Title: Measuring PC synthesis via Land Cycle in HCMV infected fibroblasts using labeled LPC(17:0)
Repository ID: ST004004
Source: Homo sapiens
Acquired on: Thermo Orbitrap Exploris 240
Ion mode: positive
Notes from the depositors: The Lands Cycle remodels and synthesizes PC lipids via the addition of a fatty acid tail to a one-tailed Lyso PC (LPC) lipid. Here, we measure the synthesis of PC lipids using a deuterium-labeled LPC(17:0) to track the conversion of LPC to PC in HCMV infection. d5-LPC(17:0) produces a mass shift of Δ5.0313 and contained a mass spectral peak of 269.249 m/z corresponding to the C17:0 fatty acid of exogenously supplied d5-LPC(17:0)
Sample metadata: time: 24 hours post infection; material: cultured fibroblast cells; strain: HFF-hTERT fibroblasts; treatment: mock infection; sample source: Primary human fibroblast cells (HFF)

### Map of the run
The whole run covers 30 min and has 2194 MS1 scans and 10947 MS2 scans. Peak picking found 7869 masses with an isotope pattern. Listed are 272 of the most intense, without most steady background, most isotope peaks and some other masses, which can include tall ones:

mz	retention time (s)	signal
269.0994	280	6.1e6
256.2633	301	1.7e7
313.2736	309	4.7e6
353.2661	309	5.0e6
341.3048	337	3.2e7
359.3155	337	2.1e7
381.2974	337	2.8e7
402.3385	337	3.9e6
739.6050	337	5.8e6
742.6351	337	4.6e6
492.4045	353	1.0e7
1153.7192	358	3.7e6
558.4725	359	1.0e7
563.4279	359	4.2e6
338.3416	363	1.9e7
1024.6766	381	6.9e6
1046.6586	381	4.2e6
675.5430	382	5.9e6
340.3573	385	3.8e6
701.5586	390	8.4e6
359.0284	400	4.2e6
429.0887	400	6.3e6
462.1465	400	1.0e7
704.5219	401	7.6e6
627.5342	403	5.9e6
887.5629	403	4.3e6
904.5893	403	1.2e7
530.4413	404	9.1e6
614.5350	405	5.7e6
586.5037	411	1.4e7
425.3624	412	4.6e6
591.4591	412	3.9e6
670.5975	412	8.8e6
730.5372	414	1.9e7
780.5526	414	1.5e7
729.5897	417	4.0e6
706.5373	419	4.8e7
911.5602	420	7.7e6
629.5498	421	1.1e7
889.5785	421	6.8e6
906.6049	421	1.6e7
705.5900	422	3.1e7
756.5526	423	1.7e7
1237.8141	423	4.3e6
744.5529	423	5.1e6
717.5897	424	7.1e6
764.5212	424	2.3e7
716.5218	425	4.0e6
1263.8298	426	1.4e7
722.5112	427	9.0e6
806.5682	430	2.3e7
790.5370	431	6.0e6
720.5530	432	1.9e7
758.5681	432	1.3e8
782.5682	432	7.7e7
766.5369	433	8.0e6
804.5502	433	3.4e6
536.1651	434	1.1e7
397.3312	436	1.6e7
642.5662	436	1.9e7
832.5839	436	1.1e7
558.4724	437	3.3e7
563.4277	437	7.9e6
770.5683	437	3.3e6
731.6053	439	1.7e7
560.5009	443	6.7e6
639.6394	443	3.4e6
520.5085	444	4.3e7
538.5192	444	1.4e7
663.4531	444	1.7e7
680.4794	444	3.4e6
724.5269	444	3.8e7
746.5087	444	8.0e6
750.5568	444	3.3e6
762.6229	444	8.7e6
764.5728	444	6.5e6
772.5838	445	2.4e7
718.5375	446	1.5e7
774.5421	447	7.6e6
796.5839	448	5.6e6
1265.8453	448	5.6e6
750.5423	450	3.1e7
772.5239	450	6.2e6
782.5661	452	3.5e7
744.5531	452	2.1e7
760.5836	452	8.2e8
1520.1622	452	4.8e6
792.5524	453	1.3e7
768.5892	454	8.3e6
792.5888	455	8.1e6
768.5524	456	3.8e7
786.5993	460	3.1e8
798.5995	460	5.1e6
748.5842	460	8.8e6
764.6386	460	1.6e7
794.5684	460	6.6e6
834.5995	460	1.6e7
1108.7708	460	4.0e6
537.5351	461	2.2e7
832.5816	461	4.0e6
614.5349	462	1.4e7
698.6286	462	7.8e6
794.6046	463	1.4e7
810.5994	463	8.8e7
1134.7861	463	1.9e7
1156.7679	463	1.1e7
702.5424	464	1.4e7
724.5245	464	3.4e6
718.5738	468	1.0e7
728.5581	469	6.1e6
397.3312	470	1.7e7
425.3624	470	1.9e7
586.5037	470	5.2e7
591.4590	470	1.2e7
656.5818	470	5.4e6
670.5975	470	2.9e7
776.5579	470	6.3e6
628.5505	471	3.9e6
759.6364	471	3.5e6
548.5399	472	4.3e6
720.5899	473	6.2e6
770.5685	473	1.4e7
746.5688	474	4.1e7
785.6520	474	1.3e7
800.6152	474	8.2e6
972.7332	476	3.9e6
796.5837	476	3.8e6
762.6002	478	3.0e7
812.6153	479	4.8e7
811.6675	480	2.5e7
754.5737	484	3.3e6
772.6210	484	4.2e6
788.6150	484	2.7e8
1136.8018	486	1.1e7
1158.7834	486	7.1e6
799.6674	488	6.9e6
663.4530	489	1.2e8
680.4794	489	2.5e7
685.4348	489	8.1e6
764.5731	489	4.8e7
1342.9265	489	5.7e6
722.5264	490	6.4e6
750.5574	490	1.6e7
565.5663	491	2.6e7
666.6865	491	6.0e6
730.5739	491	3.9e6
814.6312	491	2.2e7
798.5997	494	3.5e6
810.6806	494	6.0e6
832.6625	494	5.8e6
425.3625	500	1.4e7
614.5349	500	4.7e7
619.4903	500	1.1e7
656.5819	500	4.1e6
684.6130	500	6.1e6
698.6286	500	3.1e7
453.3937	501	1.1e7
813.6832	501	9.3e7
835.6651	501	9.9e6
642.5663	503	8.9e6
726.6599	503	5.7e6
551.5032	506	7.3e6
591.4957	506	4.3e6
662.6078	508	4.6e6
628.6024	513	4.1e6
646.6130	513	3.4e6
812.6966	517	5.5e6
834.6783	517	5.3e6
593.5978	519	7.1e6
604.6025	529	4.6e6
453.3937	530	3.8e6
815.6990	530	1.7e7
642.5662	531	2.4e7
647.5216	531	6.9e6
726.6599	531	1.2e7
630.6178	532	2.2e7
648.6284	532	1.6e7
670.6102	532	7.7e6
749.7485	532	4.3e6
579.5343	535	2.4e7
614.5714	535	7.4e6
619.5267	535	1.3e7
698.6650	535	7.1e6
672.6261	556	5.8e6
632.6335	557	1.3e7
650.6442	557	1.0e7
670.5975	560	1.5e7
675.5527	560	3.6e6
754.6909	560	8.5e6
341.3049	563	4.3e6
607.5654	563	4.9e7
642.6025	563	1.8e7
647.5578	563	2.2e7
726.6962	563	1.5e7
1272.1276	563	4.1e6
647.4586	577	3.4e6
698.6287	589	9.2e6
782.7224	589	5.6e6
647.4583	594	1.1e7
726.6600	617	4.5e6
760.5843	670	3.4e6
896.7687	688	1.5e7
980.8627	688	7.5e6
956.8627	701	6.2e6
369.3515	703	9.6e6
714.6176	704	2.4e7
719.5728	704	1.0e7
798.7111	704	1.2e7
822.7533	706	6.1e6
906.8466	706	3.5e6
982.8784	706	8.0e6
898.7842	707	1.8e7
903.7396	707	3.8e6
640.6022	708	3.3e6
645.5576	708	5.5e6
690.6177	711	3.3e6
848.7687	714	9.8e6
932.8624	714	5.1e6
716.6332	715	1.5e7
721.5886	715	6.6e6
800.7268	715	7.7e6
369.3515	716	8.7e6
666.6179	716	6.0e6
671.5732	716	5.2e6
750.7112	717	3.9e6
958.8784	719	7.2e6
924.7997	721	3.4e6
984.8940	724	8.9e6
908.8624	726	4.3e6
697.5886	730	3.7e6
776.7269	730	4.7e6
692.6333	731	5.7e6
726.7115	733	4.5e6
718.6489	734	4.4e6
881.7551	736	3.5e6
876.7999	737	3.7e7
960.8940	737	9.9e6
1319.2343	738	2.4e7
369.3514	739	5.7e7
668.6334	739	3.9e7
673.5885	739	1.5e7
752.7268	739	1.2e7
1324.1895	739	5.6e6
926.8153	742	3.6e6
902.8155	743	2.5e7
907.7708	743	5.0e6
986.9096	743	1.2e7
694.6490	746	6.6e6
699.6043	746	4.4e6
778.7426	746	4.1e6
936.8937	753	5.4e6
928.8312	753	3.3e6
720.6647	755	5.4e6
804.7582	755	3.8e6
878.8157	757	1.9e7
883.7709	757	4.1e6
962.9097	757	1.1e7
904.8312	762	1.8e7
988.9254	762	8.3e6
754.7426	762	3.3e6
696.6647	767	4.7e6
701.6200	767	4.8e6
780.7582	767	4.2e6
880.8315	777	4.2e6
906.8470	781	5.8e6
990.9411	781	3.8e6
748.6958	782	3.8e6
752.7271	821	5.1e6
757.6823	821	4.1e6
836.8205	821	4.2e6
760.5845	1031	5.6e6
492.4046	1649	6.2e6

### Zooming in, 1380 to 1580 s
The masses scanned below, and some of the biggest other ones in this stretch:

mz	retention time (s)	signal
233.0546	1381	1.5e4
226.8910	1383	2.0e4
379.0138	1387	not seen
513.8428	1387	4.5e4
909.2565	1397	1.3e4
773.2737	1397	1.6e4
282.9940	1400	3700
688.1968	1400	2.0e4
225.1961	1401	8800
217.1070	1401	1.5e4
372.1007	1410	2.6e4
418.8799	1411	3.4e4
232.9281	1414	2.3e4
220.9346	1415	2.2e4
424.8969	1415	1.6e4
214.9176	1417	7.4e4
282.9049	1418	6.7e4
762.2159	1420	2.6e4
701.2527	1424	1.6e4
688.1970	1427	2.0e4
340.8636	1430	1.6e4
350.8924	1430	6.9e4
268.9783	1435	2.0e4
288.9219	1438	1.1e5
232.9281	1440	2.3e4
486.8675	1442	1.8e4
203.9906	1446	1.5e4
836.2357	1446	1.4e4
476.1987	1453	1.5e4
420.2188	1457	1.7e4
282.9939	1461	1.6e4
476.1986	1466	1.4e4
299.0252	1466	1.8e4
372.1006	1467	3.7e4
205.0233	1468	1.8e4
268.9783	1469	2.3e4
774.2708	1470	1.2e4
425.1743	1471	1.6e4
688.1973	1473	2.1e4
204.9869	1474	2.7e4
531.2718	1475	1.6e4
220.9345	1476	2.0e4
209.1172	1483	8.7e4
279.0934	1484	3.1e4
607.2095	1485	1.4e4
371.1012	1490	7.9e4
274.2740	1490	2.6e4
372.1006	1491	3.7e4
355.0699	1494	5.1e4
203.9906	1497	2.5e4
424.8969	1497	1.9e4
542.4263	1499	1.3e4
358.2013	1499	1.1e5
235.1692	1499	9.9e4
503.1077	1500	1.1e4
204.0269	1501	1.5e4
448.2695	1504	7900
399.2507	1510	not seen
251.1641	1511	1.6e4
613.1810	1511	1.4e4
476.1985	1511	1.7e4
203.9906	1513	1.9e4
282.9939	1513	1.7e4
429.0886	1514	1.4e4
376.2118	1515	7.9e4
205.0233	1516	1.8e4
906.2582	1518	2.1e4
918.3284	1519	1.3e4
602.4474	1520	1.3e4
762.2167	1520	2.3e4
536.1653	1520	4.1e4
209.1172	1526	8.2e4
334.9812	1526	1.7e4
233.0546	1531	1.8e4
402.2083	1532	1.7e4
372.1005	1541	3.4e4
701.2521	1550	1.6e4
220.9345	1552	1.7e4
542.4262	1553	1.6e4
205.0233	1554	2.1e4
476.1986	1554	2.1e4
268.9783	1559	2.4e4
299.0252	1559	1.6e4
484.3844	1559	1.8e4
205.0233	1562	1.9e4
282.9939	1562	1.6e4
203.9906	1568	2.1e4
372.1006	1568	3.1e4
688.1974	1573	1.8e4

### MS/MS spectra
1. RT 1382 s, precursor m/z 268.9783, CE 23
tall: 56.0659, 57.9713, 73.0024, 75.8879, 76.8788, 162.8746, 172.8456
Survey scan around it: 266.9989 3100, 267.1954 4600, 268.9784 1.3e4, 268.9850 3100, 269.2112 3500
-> Likely inorganic or metal-containing ion.

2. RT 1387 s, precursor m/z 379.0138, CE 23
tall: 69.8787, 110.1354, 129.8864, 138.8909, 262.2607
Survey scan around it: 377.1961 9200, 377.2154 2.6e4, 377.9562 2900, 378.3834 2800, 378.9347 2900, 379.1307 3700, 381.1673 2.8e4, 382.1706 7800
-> Likely inorganic or metal-containing ion.

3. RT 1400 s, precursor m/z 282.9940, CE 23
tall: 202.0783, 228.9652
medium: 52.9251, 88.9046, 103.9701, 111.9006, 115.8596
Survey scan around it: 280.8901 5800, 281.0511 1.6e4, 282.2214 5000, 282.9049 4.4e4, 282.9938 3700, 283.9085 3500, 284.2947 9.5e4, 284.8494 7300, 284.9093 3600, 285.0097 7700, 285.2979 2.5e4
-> Likely inorganic or metal-containing ion. The spectrum may be mixed.

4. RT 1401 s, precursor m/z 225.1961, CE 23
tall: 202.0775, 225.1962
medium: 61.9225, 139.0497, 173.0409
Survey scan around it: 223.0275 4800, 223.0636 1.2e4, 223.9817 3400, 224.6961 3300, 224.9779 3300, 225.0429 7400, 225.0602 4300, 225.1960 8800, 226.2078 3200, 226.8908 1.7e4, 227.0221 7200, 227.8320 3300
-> Tentative composition C13H25N2O+. The spectrum may be mixed.

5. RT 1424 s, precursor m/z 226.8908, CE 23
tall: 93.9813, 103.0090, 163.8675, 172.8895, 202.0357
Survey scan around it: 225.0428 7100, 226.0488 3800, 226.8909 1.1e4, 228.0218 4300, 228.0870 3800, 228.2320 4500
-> Likely inorganic or metal-containing ion.

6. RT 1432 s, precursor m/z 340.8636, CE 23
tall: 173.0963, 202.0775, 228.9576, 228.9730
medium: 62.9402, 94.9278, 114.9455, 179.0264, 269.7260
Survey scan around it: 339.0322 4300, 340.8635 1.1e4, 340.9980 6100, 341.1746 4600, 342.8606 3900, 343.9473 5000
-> Likely inorganic or metal-containing ion.

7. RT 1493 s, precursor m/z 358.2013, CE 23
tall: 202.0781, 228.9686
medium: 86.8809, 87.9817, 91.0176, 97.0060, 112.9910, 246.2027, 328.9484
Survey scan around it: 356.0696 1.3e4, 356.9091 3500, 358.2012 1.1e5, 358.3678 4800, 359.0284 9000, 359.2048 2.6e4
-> Tentative composition C21H28NO4+. A better scan would help confirm this. Some main peaks are unassigned, so the spectrum may be mixed.

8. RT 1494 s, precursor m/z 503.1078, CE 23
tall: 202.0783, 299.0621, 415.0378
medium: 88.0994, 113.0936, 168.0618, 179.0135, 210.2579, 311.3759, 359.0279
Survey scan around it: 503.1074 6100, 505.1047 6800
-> Likely siloxane background ion.

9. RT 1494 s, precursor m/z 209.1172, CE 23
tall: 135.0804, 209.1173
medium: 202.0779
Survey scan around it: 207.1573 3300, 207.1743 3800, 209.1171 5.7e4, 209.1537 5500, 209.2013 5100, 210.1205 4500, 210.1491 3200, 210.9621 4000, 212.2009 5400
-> Tentative composition C12H17O3+.
Annotated peaks: 135.0804 C9H11O+ loss of C3H6O2; 209.1173 precursor

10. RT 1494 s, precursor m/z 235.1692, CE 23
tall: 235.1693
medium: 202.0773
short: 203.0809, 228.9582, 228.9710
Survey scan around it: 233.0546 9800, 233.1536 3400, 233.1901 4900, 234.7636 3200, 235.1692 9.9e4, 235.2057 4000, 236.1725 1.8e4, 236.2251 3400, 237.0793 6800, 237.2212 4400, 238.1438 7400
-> Tentative composition C15H23O2+. A better scan would help confirm this.

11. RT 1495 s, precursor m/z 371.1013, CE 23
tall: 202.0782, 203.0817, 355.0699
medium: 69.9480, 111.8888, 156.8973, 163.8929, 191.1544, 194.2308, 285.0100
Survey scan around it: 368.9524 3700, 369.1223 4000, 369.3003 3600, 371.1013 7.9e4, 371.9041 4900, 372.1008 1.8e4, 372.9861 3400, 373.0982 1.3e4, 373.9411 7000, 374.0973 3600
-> Likely siloxane background ion. A better scan would help confirm this.

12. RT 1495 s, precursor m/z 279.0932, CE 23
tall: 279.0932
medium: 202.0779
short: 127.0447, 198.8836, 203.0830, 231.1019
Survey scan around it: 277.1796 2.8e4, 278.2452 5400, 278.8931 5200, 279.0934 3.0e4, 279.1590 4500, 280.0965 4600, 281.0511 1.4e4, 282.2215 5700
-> Tentative composition C18H16OP+.

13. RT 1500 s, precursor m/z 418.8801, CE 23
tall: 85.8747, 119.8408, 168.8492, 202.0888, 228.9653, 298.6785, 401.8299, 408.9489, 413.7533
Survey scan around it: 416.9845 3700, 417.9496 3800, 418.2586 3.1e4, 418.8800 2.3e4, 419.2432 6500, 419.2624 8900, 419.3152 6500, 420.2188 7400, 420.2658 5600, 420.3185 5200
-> Likely inorganic or metal-containing ion. The spectrum may be mixed.

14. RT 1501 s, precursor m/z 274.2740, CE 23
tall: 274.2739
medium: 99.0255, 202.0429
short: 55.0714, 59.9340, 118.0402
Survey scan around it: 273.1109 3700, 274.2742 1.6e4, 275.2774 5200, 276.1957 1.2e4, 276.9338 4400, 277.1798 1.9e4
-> Tentative composition C16H36NO2+.

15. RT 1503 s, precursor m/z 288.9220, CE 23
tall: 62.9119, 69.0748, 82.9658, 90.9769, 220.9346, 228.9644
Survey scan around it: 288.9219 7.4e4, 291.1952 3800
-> Likely inorganic or metal-containing ion.

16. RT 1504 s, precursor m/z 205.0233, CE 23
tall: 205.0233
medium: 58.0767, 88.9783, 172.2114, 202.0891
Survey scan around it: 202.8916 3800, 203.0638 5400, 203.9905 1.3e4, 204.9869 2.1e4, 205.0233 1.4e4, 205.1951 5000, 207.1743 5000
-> Likely inorganic or metal-containing ion. A better scan would help confirm this. The spectrum may be mixed.

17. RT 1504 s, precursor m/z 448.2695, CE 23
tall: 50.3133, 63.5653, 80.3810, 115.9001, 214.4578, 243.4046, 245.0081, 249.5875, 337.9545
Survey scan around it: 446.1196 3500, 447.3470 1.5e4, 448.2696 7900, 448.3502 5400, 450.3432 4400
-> Tentative composition C25H38NO6+. Some main peaks are unassigned, so the spectrum may be mixed.

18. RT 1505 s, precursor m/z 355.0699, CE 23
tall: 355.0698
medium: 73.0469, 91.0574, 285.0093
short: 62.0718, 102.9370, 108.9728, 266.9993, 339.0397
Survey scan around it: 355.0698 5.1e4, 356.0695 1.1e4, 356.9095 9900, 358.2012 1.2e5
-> Likely siloxane background ion.

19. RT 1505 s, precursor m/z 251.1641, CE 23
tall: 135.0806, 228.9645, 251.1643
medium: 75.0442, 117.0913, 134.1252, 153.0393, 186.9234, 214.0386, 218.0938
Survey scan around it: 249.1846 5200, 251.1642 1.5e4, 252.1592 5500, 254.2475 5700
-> Tentative composition C15H23O3+.

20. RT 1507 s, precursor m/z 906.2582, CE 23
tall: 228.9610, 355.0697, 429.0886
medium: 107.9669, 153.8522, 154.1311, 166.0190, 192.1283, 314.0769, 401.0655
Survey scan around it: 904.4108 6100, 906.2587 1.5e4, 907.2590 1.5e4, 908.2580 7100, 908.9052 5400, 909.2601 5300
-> Likely siloxane background ion. A better scan would help confirm this.

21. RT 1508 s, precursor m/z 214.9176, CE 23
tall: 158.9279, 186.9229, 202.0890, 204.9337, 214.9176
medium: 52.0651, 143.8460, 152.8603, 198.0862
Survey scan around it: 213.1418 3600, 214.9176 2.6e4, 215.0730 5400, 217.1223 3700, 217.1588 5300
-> Likely inorganic or metal-containing ion. A better scan would help confirm this.

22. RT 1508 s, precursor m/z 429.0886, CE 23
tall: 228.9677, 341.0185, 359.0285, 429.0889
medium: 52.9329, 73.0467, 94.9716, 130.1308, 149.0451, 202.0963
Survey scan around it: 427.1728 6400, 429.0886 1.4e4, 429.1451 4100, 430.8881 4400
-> Likely siloxane background ion.

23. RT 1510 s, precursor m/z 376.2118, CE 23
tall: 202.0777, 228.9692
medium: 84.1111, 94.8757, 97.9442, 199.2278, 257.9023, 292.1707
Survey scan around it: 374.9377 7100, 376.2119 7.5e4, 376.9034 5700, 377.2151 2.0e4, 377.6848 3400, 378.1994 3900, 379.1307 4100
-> Tentative composition C21H30NO5+. This ion alone may not settle the call.

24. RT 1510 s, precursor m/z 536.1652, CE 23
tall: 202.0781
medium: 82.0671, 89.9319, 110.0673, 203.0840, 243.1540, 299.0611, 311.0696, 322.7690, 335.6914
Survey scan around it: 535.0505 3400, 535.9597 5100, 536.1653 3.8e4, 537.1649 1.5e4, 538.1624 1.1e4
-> Likely siloxane background ion. A better scan would help confirm this.

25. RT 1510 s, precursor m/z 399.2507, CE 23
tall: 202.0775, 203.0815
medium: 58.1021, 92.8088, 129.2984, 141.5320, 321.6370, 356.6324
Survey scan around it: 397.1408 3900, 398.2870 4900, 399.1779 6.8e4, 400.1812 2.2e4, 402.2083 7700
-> The ion is C18H40O7P+. A better scan would help confirm this.

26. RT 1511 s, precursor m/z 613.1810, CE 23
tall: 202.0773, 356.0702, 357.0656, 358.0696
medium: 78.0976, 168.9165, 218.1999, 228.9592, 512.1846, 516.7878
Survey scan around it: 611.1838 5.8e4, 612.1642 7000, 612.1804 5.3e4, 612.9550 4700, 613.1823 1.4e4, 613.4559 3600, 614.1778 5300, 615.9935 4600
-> Tentative composition C28H33F3N3O5S2+. The selected precursor is its M+1 isotope peak.

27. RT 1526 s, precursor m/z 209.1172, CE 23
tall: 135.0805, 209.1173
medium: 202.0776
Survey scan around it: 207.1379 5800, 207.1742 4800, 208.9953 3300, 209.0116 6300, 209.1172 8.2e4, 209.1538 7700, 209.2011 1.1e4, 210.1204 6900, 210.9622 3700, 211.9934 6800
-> The ion is C12H17O3+.
Annotated peaks: 135.0805 C9H11O+ loss of C3H6O2; 209.1173 precursor

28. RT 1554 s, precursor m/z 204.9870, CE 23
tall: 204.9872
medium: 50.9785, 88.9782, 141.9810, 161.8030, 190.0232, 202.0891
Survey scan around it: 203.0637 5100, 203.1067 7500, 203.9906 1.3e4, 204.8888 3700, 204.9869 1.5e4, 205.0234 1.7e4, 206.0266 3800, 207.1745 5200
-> Likely inorganic or metal-containing ion. The spectrum may be mixed.

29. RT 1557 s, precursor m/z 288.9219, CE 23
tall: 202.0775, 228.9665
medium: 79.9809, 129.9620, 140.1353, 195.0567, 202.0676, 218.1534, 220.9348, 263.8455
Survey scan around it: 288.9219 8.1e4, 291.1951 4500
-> Likely inorganic or metal-containing ion. A better scan would help confirm this.

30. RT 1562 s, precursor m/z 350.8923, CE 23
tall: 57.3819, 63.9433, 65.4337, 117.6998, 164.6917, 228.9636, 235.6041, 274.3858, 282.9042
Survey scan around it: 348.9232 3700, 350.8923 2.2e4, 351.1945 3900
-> Likely inorganic or metal-containing ion. A better scan would help confirm this.

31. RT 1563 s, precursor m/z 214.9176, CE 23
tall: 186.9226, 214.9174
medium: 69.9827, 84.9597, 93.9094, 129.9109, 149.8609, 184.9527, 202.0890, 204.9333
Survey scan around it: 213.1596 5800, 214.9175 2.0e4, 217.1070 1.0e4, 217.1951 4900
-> Likely inorganic or metal-containing ion.

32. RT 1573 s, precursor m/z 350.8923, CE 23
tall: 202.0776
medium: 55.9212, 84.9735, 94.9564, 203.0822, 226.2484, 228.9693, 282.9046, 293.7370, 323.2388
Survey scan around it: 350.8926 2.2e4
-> Likely inorganic or metal-containing ion. A better scan would help confirm this.

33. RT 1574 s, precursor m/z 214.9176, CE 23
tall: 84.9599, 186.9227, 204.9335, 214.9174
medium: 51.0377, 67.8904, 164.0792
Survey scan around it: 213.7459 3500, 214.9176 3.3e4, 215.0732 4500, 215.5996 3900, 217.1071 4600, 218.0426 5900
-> Likely inorganic or metal-containing ion.

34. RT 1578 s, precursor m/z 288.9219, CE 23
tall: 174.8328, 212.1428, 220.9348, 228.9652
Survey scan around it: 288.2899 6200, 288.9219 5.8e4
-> Likely inorganic or metal-containing ion.

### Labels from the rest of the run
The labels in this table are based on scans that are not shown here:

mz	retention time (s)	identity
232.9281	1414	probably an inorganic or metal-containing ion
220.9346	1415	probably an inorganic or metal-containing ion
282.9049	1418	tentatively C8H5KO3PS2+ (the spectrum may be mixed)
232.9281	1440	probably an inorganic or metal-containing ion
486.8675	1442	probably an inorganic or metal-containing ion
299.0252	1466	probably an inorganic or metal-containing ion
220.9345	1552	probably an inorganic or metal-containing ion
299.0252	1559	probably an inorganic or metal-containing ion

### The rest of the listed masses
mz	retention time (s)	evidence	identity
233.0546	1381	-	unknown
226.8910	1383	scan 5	probably an inorganic or metal-containing ion
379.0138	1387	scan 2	probably an inorganic or metal-containing ion (not in the survey scan, so doubtful)
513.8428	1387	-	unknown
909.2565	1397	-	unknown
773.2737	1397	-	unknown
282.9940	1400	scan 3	probably an inorganic or metal-containing ion
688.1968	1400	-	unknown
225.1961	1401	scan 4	tentatively C13H25N2O+ (the spectrum may be mixed)
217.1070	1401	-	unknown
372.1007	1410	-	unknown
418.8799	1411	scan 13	probably an inorganic or metal-containing ion
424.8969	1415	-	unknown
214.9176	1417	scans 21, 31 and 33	probably an inorganic or metal-containing ion
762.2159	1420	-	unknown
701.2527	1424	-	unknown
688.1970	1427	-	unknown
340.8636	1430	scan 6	probably an inorganic or metal-containing ion
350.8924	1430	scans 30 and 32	probably an inorganic or metal-containing ion
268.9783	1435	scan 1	probably an inorganic or metal-containing ion
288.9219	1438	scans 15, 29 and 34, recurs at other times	probably an inorganic or metal-containing ion (perhaps background, or a peak's tail)
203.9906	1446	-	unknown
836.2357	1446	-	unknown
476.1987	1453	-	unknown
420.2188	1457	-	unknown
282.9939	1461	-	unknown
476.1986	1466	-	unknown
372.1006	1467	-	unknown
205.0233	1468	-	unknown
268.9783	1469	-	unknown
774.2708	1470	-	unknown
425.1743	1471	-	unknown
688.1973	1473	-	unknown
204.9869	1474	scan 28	probably an inorganic or metal-containing ion
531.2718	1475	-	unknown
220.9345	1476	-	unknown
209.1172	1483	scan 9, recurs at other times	tentatively C12H17O3+ (perhaps background, or a peak's tail)
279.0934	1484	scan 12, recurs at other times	tentatively C18H16OP+ (perhaps background, or a peak's tail)
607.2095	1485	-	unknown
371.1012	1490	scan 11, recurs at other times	probably a siloxane background ion (perhaps background, or a peak's tail)
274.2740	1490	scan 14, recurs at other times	tentatively C16H36NO2+ (perhaps background, or a peak's tail)
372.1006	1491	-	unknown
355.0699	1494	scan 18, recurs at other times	probably a siloxane background ion (perhaps background, or a peak's tail)
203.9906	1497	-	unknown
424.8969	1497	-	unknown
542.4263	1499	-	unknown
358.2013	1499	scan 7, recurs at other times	tentatively C21H28NO4+ (the spectrum may be mixed) (perhaps background, or a peak's tail)
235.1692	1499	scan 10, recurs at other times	tentatively C15H23O2+ (perhaps background, or a peak's tail)
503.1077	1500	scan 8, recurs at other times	probably a siloxane background ion (perhaps background, or a peak's tail)
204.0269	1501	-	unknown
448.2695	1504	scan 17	tentatively C25H38NO6+ (the spectrum may be mixed)
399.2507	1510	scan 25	probably C18H40O7P+ (not in the survey scan, so doubtful)
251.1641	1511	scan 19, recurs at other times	tentatively C15H23O3+ (perhaps background, or a peak's tail)
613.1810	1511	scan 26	perhaps an isotope peak of C28H33F3N3O5S2+
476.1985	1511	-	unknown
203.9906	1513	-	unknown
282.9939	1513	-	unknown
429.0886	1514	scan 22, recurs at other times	probably a siloxane background ion (perhaps background, or a peak's tail)
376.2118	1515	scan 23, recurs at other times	tentatively C21H30NO5+ (perhaps background, or a peak's tail)
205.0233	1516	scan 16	probably an inorganic or metal-containing ion
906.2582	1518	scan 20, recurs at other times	probably a siloxane background ion (perhaps background, or a peak's tail)
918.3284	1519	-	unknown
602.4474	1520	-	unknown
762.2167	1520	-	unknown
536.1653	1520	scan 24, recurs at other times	probably a siloxane background ion (perhaps background, or a peak's tail)
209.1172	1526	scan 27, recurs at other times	C12H17O3+ (perhaps background, or a peak's tail)
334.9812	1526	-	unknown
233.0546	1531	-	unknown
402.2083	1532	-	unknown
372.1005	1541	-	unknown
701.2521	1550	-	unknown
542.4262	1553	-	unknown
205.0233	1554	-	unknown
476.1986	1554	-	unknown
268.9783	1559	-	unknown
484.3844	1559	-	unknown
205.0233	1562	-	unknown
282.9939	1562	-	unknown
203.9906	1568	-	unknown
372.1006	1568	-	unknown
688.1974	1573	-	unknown